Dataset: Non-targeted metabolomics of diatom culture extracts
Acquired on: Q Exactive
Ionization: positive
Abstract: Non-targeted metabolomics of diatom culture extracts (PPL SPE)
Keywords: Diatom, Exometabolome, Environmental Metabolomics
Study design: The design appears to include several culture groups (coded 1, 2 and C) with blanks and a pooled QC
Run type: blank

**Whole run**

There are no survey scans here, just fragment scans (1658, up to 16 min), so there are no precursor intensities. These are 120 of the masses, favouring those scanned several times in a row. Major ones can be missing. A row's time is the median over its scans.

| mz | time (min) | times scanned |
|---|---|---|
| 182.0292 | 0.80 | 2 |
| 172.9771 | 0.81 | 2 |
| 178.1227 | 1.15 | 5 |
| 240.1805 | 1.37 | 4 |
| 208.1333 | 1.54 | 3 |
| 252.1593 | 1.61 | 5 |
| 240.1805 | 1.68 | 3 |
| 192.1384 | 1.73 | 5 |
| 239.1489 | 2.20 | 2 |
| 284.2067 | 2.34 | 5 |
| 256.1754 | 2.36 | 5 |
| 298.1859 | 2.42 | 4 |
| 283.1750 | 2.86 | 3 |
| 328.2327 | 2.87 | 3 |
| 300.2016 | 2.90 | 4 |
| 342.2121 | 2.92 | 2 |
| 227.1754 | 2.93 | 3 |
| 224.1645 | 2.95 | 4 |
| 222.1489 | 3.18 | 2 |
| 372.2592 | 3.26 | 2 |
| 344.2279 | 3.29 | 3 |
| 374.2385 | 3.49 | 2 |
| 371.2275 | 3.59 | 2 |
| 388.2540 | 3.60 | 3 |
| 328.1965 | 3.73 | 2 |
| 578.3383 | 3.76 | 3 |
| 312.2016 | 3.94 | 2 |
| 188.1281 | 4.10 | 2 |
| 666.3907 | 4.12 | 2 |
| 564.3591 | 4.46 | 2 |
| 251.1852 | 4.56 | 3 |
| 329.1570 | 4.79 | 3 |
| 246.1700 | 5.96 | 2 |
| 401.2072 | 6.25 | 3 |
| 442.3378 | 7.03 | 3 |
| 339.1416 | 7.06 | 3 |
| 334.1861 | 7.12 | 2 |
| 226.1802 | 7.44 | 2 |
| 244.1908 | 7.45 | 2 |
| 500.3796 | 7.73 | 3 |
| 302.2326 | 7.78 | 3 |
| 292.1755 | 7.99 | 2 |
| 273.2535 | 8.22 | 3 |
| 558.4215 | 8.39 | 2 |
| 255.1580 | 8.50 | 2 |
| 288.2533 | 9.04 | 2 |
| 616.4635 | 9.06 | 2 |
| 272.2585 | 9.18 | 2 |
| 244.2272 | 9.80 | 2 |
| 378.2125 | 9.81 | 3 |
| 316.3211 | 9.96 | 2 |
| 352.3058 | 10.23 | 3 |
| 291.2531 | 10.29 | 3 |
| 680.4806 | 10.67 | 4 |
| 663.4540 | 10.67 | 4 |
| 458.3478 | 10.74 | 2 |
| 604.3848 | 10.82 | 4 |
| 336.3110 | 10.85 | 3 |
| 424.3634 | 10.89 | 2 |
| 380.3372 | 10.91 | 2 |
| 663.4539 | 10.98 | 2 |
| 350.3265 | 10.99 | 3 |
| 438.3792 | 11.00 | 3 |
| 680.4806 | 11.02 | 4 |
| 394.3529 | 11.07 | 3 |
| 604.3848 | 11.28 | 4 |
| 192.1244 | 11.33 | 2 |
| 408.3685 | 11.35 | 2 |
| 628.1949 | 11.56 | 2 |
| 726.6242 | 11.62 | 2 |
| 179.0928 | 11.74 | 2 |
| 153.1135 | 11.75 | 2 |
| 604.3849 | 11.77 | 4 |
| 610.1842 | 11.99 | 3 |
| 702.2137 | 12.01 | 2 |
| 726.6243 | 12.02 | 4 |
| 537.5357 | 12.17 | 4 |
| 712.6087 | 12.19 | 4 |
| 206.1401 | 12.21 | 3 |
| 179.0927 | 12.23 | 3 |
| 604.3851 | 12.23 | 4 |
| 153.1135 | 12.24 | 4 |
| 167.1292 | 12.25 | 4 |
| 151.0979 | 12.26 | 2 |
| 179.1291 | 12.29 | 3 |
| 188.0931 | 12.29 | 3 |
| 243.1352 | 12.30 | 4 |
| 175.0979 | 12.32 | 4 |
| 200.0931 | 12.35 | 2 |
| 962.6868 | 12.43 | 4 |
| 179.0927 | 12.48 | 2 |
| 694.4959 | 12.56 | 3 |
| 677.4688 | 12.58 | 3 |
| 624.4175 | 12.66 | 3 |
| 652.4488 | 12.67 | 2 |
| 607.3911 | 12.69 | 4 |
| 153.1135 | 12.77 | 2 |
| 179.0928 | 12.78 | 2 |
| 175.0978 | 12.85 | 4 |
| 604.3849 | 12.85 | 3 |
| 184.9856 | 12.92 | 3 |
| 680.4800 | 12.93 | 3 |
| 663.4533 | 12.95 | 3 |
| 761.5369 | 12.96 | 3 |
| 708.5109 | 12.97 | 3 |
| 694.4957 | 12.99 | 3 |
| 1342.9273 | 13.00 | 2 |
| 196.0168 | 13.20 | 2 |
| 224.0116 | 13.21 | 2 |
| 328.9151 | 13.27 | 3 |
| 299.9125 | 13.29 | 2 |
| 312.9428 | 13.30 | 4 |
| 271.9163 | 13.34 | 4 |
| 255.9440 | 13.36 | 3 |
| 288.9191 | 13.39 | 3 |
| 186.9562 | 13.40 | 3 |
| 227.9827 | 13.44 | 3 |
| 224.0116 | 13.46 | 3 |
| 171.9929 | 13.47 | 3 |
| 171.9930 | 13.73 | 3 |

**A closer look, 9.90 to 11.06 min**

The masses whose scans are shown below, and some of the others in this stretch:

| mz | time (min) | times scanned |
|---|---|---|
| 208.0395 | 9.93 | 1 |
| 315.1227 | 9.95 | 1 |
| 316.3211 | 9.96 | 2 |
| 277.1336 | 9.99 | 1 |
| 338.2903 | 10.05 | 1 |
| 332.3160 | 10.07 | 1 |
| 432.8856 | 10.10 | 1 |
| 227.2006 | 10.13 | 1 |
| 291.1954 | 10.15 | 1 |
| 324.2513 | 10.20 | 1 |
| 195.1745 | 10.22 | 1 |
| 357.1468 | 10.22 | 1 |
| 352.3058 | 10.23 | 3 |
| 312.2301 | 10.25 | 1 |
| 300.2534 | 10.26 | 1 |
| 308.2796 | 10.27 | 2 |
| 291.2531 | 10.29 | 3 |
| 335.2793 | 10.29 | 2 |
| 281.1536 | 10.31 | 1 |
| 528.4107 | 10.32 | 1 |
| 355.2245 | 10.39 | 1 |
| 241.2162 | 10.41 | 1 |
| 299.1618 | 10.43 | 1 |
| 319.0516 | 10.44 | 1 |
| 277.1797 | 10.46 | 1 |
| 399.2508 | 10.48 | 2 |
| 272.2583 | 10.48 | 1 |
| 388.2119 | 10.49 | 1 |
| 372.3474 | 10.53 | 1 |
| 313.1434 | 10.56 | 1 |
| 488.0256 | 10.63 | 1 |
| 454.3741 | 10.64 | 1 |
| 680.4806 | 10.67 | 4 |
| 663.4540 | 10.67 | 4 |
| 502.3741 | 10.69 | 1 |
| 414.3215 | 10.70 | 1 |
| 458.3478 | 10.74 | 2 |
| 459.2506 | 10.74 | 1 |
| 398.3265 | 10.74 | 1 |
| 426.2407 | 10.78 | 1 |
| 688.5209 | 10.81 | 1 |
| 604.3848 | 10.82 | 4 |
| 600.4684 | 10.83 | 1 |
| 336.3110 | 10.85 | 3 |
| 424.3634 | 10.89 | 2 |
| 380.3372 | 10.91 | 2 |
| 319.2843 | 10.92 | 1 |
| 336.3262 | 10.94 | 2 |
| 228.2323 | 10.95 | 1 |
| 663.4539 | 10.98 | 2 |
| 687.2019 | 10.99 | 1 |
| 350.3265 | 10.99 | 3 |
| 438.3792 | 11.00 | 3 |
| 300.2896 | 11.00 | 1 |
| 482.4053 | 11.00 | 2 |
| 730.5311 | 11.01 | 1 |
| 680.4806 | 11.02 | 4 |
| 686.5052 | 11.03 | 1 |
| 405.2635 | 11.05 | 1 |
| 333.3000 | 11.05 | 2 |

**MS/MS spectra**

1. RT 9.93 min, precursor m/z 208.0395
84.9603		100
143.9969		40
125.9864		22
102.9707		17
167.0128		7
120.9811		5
Probably not a sample metabolite as such: calcium adduct ion, CaC7H10N3O2+. Estimated probability 0.80.

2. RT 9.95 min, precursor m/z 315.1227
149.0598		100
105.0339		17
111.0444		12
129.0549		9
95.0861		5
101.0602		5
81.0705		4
Likely Diethylene glycol dibenzoate, O=C(OCCOCCOC(=O)c1ccccc1)c1ccccc1 (C18H18O5, [M+H]+). Estimated probability 0.81.
Chance of each structure for C18H18O5 [M+H]+:
- Diethylene glycol dibenzoate, O=C(OCCOCCOC(=O)c1ccccc1)c1ccccc1: 81%
- other: 19%
Annotated peaks:
- 81.0705: C6H9+
- 95.0861: C7H11+
- 101.0602: C5H9O2+
- 105.0339: C7H5O+ benzoyl
- 111.0444: C6H7O2+
- 129.0549: C6H9O3+
- 149.0598: C9H9O2+ (*CCOC(=O)c1ccccc1)

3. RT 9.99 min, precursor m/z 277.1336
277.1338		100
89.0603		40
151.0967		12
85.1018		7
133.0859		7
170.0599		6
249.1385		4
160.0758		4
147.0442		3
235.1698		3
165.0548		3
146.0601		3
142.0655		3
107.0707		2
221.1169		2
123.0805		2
Precursor loses CO to 249.1385. Small ions: 146.0601 C9H8NO+, 142.0655 C10H8N+, 107.0707 C4H11O3+, 89.0603 C4H9O2+, 85.1018 C6H13+.

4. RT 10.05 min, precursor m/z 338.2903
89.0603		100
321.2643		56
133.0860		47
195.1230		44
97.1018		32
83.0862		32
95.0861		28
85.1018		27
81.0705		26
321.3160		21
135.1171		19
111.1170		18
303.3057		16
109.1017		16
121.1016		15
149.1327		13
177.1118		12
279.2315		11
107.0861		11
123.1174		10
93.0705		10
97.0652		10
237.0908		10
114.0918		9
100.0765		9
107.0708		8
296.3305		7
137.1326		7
Best ion formula, uncertain: C17H40NO5+. The call may need more than this one scan. Estimated probability 0.71.
Annotated peaks:
- 81.0705: C6H9+
- 83.0862: C6H11+
- 85.1018: C6H13+
- 93.0705: C7H9+
- 95.0861: C7H11+
- 97.0652: C6H9O+
- 97.1018: C7H13+
- 107.0708: C4H11O3+
- 107.0861: C8H11+
- 109.1017: C8H13+
- 111.1170: C8H15+
- 121.1016: C9H13+
- 123.1174: C9H15+
- 135.1171: C10H15+
- 137.1326: C10H17+
- 149.1327: C11H17+
- 195.1230: C8H19O5+
- 321.2643: C17H37O5+

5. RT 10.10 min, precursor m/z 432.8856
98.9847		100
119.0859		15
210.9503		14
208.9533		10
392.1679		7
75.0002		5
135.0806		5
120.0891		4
Likely inorganic or metal-containing ion. Estimated probability 0.80.

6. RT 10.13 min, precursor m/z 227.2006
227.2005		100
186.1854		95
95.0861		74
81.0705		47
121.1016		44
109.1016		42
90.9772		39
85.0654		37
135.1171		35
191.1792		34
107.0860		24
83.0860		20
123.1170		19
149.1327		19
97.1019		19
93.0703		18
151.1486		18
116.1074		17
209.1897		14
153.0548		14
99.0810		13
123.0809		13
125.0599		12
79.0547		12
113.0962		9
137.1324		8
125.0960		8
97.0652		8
Ion C14H27O2+, likely [M+H]+ of C14H26O2; structure open. Estimated probability 0.95.
Annotated peaks:
- 79.0547: C6H7+
- 81.0705: C6H9+
- 83.0860: C6H11+
- 85.0654: C5H9O+
- 93.0703: C7H9+
- 95.0861: C7H11+
- 97.0652: C6H9O+
- 97.1019: C7H13+
- 99.0810: C6H11O+
- 107.0860: C8H11+
- 109.1016: C8H13+
- 113.0962: C7H13O+
- 121.1016: C9H13+
- 123.0809: C8H11O+
- 123.1170: C9H15+
- 125.0960: C8H13O+
- 137.1324: C10H17+
- 149.1327: C11H17+
- 151.1486: C11H19+
- 191.1792: C14H23+
- 227.2005: C14H27O2+ (precursor)

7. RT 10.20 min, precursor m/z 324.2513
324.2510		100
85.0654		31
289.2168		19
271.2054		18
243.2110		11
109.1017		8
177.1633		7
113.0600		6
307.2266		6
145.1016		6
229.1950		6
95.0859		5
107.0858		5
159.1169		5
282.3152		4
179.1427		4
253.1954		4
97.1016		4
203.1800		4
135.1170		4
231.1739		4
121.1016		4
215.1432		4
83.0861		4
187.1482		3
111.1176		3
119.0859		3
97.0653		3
Precursor loses NH3 to 307.2266. Small ions: 121.1016 C9H13+, 119.0859 C9H11+, 113.0600 C6H9O2+, 111.1176 C8H15+, 109.1017 C8H13+, 107.0858 C8H11+, 97.1016 C7H13+, 97.0653 C6H9O+, 95.0859 C7H11+, 85.0654 C5H9O+, 83.0861 C6H11+.

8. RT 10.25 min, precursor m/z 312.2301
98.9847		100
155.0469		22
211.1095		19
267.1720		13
Ion C14H35NO4P+, likely [M+NH4]+ of C14H31O4P; structure open. Estimated probability 0.72.
Chance of each structure for C14H31O4P [M+NH4]+:
- dibutyl hexyl phosphate, CCCCCCOP(=O)(OCCCC)OCCCC: 11%
- butyl ethyl octyl phosphate, CCCCCCCCOP(=O)(OCC)OCCCC: 4%
- other: 85%
Annotated peaks:
- 98.9847: H4O4P+
- 155.0469: C4H12O4P+
- 211.1095: C8H20O4P+
- 267.1720: C12H28O4P+

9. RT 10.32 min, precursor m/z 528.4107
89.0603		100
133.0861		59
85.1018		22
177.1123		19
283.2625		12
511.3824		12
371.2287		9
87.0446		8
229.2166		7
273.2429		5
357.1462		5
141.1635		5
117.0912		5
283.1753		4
[M+NH4]+ of C26H54O9; a weak lead is CCCCCCCCCCOCCOCCOCCOCCOCCOCCOCCOCCO or something close to it. Estimated probability 0.68.
Annotated peaks:
- 85.1018: C6H13+
- 87.0446: C4H7O2+
- 89.0603: C4H9O2+
- 117.0912: C6H13O2+
- 133.0861: C6H13O3+
- 141.1635: C10H21+
- 177.1123: C8H17O4+
- 229.2166: C14H29O2+
- 273.2429: C16H33O3+
- 283.1753: C12H27O7+
- 371.2287: C16H35O9+

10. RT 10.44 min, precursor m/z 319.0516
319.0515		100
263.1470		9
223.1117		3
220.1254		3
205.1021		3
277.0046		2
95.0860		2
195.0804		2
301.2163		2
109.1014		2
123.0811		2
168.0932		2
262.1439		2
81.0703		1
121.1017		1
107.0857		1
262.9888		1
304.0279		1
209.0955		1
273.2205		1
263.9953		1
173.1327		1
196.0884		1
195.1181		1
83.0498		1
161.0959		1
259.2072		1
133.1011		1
Precursor loses C3H6 to 277.0046, C4H8 to 262.9888. Small ions: 109.1014 C8H13+, 107.0857 C8H11+, 95.0860 C7H11+, 83.0498 C5H7O+, 81.0703 C6H9+.

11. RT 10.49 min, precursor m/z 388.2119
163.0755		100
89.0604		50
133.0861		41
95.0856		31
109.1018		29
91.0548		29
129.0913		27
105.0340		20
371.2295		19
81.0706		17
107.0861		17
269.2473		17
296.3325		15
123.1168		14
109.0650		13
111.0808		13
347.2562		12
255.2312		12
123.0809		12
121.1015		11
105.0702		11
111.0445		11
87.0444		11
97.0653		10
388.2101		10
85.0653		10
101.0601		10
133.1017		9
Best ion formula, uncertain: C22H30NO5+. Estimated probability 0.67.
Annotated peaks:
- 81.0706: C6H9+
- 85.0653: C5H9O+
- 87.0444: C4H7O2+
- 91.0548: C7H7+
- 95.0856: C7H11+
- 97.0653: C6H9O+
- 101.0601: C5H9O2+
- 105.0340: C7H5O+
- 105.0702: C8H9+
- 107.0861: C8H11+
- 109.0650: C7H9O+
- 109.1018: C8H13+
- 111.0445: C6H7O2+
- 111.0808: C7H11O+
- 121.1015: C9H13+
- 123.0809: C8H11O+
- 123.1168: C9H15+
- 129.0913: C7H13O2+
- 133.1017: C10H13+
- 163.0755: C10H11O2+
- 388.2101: C22H30NO5+ (precursor)

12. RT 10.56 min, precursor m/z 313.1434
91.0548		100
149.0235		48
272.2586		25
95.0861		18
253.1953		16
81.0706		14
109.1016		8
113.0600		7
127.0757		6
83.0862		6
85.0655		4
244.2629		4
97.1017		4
[M+H]+ of C19H20O4; a weak lead is Benzyl butyl phthalate, CCCCOC(=O)c1ccccc1C(=O)OCc1ccccc1 or something close to it. The call may need more than this one scan. Estimated probability 0.52.
Annotated peaks:
- 81.0706: C6H9+
- 83.0862: C6H11+
- 85.0655: C5H9O+
- 91.0548: C7H7+
- 95.0861: C7H11+
- 97.1017: C7H13+
- 109.1016: C8H13+
- 113.0600: C6H9O2+
- 127.0757: C7H11O2+
- 149.0235: C8H5O3+

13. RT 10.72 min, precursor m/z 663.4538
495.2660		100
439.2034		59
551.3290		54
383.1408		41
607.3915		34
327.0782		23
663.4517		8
Composition C42H64O4P+; not identified further.

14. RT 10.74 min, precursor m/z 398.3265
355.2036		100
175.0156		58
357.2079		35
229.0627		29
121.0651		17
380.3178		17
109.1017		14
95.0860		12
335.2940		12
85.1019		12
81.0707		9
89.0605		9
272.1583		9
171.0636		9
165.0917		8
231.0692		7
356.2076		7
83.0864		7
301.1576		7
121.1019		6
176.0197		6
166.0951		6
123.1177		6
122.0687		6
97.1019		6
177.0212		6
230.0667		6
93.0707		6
Best ion formula, uncertain: C23H44NO4+. Much of the strong signal is not assigned to this ion.

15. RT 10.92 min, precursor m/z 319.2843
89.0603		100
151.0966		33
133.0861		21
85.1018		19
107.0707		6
C18H38O4, seen as [M+H]+. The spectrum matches Triethylene Glycol Monododecyl Ether, CCCCCCCCCCCCOCCOCCOCCO (MSI level 2). Chain, branch and double-bond positions are not determined.
Annotated peaks:
- 85.1018: C6H13+
- 107.0707: C4H11O3+
- 151.0966: C6H15O4+

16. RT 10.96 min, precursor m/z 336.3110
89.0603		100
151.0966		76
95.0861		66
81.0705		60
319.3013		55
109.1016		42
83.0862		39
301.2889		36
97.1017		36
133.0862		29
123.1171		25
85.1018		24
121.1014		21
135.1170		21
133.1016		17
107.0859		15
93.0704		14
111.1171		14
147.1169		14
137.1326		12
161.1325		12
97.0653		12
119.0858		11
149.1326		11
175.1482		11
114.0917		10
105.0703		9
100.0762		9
Appears at about the same time as scan 15, and together they fit one molecule, C18H38O4, as [M+H]+ there and [M+NH4]+ here. Likely Triethylene Glycol Monododecyl Ether, CCCCCCCCCCCCOCCOCCOCCO or a close isomer (C18H38O4, [M+NH4]+). Estimated probability 0.77.
Annotated peaks:
- 81.0705: C6H9+
- 83.0862: C6H11+
- 85.1018: C6H13+
- 93.0704: C7H9+
- 95.0861: C7H11+
- 97.0653: C6H9O+
- 97.1017: C7H13+
- 105.0703: C8H9+
- 107.0859: C8H11+
- 109.1016: C8H13+
- 111.1171: C8H15+
- 119.0858: C9H11+
- 121.1014: C9H13+
- 123.1171: C9H15+
- 133.1016: C10H13+
- 135.1170: C10H15+
- 137.1326: C10H17+
- 147.1169: C11H15+
- 149.1326: C11H17+
- 151.0966: C6H15O4+
- 161.1325: C12H17+
- 175.1482: C13H19+

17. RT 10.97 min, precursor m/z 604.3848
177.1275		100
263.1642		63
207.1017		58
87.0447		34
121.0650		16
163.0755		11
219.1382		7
Likely Cc1cc(CCC(=O)OCCOCCOCCOC(=O)CCc2cc(C)c(O)c(C(C)(C)C)c2)cc(C(C)(C)C)c1O (C34H50O8, [M+NH4]+). Estimated probability 0.85. Likely class: Benzene and substituted derivatives.
Chance of each structure for C34H50O8 [M+NH4]+:
- Cc1cc(CCC(=O)OCCOCCOCCOC(=O)CCc2cc(C)c(O)c(C(C)(C)C)c2)cc(C(C)(C)C)c1O: 85%
- other: 15%
Annotated peaks:
- 87.0447: C4H7O2+
- 121.0650: C8H9O+
- 163.0755: C10H11O2+
- 177.1275: C12H17O+ (*Cc1cc(C)c(O)c(C(C)(C)C)c1)
- 207.1017: C12H15O3+
- 219.1382: C14H19O2+ (*C(=O)CCc1cc(C)c(O)c(C(C)(C)C)c1)
- 263.1642: C16H23O3+ (*CCOC(=O)CCc1cc(C)c(O)c(C(C)(C)C)c1)

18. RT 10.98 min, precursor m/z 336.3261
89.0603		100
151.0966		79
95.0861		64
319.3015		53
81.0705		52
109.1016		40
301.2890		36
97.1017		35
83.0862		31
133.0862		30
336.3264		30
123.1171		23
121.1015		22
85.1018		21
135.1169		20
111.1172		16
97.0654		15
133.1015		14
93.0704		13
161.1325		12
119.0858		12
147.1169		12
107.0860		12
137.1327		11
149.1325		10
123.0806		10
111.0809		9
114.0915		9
Best ion formula, uncertain: C22H42NO+. Estimated probability 0.87.
Annotated peaks:
- 81.0705: C6H9+
- 83.0862: C6H11+
- 85.1018: C6H13+
- 93.0704: C7H9+
- 95.0861: C7H11+
- 97.0654: C6H9O+
- 97.1017: C7H13+
- 107.0860: C8H11+
- 109.1016: C8H13+
- 111.0809: C7H11O+
- 111.1172: C8H15+
- 114.0915: C6H12NO+
- 119.0858: C9H11+
- 121.1015: C9H13+
- 123.0806: C8H11O+
- 123.1171: C9H15+
- 133.1015: C10H13+
- 135.1169: C10H15+
- 137.1327: C10H17+
- 147.1169: C11H15+
- 149.1325: C11H17+
- 161.1325: C12H17+
- 301.2890: C22H37+
- 319.3015: C22H39O+
- 336.3264: C22H42NO+ (precursor)

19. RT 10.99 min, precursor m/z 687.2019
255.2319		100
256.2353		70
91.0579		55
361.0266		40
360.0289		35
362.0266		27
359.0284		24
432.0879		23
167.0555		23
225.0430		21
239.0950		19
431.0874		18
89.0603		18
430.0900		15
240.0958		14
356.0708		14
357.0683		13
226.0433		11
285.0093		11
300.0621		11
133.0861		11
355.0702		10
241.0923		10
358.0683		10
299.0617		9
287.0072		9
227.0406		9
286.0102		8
Small ions: 133.0861 C6H13O3+, 89.0603 C4H9O2+.

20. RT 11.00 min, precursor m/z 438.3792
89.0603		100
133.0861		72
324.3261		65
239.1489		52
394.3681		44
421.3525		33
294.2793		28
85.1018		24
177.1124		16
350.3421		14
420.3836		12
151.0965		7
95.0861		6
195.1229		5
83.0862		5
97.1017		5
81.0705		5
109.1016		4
Ion C23H52NO6+, likely [M+NH4]+ of C23H48O6; structure open. Estimated probability 0.82.
Chance of each structure for C23H48O6 [M+NH4]+:
- 2-[2-[2-[2-(2-tridecoxyethoxy)ethoxy]ethoxy]ethoxy]ethanol, CCCCCCCCCCCCCOCCOCCOCCOCCOCCO: 38%
- other: 62%
Annotated peaks:
- 81.0705: C6H9+
- 83.0862: C6H11+
- 85.1018: C6H13+
- 95.0861: C7H11+
- 97.1017: C7H13+
- 109.1016: C8H13+
- 151.0965: C6H15O4+
- 195.1229: C8H19O5+
- 239.1489: C10H23O6+

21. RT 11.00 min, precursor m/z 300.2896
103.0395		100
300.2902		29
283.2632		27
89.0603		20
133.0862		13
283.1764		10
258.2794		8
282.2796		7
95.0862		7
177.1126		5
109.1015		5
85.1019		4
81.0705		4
Composition C18H38NO2+; not identified further. Possibly formed in the source. Much of the strong signal is not assigned to this ion.

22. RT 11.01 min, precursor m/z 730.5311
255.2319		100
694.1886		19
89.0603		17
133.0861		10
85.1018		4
[M+NH4]+ of C36H72O13; a weak lead is CCCCCCCCCCCCCC(=O)OCCOCCOCCOCCOCCOCCOCCOCCOCCOCCOCCO or something close to it. Estimated probability 0.61. Likely class: Fatty Acyls.
Annotated peaks:
- 85.1018: C6H13+
- 89.0603: C4H9O2+
- 133.0861: C6H13O3+
- 255.2319: C16H31O2+

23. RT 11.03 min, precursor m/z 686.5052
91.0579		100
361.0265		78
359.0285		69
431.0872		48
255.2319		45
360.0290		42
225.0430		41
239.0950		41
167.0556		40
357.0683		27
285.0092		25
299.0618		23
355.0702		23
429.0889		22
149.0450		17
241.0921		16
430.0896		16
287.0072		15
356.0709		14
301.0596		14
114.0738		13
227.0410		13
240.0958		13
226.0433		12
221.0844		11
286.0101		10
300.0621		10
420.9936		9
Composition C34H72NO12+; not identified further. A better scan would help confirm this.

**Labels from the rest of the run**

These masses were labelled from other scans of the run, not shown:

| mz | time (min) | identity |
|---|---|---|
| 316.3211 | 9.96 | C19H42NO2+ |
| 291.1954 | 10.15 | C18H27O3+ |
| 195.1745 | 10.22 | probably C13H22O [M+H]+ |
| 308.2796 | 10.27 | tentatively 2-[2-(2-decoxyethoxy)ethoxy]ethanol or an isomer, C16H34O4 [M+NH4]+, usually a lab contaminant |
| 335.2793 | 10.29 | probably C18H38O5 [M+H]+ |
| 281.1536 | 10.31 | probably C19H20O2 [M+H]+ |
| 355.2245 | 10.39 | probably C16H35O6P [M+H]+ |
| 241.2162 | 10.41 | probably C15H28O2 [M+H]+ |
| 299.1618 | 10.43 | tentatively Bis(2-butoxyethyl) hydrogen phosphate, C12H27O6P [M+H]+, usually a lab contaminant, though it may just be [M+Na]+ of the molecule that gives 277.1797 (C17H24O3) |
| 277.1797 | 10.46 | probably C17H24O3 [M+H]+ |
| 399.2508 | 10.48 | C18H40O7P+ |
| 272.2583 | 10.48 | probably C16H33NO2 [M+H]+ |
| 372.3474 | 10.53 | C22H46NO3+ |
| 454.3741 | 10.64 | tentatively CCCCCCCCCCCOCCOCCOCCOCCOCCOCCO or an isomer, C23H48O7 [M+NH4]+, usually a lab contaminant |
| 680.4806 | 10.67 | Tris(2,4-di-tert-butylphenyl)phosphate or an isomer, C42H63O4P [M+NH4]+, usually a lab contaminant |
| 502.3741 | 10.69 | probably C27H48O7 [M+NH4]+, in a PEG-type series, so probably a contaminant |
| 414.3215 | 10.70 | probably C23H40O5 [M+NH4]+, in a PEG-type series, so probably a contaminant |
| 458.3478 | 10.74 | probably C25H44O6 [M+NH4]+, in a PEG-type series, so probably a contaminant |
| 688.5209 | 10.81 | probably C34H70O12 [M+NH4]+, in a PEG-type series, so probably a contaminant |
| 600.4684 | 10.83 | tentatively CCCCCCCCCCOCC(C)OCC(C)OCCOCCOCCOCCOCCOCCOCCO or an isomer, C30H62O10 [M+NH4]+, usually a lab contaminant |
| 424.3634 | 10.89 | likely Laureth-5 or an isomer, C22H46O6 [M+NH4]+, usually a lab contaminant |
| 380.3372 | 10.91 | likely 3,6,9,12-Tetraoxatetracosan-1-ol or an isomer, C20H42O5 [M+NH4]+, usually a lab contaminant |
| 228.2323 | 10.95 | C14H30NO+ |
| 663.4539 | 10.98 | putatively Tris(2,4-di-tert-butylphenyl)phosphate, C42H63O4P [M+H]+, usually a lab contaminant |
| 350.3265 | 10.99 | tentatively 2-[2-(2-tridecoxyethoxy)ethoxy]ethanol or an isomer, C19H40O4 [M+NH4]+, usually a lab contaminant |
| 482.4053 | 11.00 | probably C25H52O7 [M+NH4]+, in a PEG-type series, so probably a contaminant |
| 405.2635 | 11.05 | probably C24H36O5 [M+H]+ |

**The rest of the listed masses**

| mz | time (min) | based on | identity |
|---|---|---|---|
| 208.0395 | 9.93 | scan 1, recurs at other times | probably a calcium adduct ion (perhaps background, or a peak's tail) |
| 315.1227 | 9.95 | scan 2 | likely Diethylene glycol dibenzoate, C18H18O5 [M+H]+, usually a lab contaminant |
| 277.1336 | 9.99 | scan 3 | unassigned |
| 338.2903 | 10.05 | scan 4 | tentatively C17H40NO5+ |
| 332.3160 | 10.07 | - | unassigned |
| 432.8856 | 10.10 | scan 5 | probably an inorganic or metal-containing ion |
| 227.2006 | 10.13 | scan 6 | probably C14H26O2 [M+H]+ |
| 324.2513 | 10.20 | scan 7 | unassigned |
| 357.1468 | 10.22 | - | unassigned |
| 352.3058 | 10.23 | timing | probably [M+NH4]+ of the molecule that gives 335.2793 (C18H38O5) |
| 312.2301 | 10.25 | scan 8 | probably C14H31O4P [M+NH4]+ |
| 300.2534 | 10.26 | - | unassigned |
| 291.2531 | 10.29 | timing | probably [M+H]+ of the molecule that gives 308.2796 (tentatively 2-[2-(2-decoxyethoxy)ethoxy]ethanol or an isomer), usually a lab contaminant |
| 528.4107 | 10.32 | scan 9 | tentatively CCCCCCCCCCOCCOCCOCCOCCOCCOCCOCCOCCO or an isomer, C26H54O9 [M+NH4]+, usually a lab contaminant |
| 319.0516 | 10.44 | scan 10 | unassigned |
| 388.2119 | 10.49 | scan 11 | tentatively C22H30NO5+ |
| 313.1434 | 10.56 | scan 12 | tentatively Benzyl butyl phthalate or an isomer, C19H20O4 [M+H]+, usually a lab contaminant |
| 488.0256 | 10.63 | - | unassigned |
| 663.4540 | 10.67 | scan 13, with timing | probably [M+H]+ of the molecule that gives 680.4806 (Tris(2,4-di-tert-butylphenyl)phosphate or an isomer), usually a lab contaminant |
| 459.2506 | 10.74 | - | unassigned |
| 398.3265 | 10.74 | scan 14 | tentatively C23H44NO4+ (the spectrum may be mixed) |
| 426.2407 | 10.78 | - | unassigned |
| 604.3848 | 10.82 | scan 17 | likely Cc1cc(CCC(=O)OCCOCCOCCOC(=O)CCc2cc(C)c(O)c(C(C)(C)C)c2)cc(C(C)(C)C)c1O, C34H50O8 [M+NH4]+, usually a lab contaminant |
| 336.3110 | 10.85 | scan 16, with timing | probably [M+NH4]+ of the molecule that gives 319.2843 (putatively Triethylene Glycol Monododecyl Ether or an isomer), usually a lab contaminant |
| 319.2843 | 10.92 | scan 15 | putatively Triethylene Glycol Monododecyl Ether or an isomer, C18H38O4 [M+H]+, usually a lab contaminant |
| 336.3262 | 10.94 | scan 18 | tentatively C22H42NO+ |
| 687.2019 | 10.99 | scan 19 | unassigned |
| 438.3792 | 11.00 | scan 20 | probably C23H48O6 [M+NH4]+, in a PEG-type series, so probably a contaminant |
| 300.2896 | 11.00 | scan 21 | probably C18H38NO2+ (the spectrum may be mixed) |
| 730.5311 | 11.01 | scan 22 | tentatively CCCCCCCCCCCCCC(=O)OCCOCCOCCOCCOCCOCCOCCOCCOCCOCCOCCO or an isomer, C36H72O13 [M+NH4]+, usually a lab contaminant |
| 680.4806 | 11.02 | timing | probably [M+NH4]+ of the molecule that gives 663.4539 (putatively Tris(2,4-di-tert-butylphenyl)phosphate), usually a lab contaminant |
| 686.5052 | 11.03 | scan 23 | probably C34H72NO12+ |
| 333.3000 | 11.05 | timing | probably [M+H]+ of the molecule that gives 350.3265 (tentatively 2-[2-(2-tridecoxyethoxy)ethoxy]ethanol or an isomer), usually a lab contaminant |

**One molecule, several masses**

- At 10.27 min, 2 masses probably come from one molecule, tentatively 2-[2-(2-decoxyethoxy)ethoxy]ethanol or an isomer (C16H34O4), usually a lab contaminant: 308.2796 [M+NH4]+ and 291.2531 [M+H]+.
- At 10.29 min, 2 masses probably come from one molecule, C18H38O5: 335.2793 [M+H]+ and 352.3058 [M+NH4]+.
- At 10.67 min, 2 masses probably come from one molecule, Tris(2,4-di-tert-butylphenyl)phosphate or an isomer (C42H63O4P), usually a lab contaminant: 680.4806 [M+NH4]+ and 663.4540 [M+H]+.
- At 10.92 min, 2 masses probably come from one molecule, putatively Triethylene Glycol Monododecyl Ether or an isomer (C18H38O4), usually a lab contaminant: 319.2843 [M+H]+ and 336.3110 [M+NH4]+.
- At 10.98 min, 2 masses probably come from one molecule, putatively Tris(2,4-di-tert-butylphenyl)phosphate (C42H63O4P), usually a lab contaminant: 663.4539 [M+H]+ and 680.4806 [M+NH4]+.
- At 10.99 min, 2 masses probably come from one molecule, tentatively 2-[2-(2-tridecoxyethoxy)ethoxy]ethanol or an isomer (C19H40O4), usually a lab contaminant: 350.3265 [M+NH4]+ and 333.3000 [M+H]+.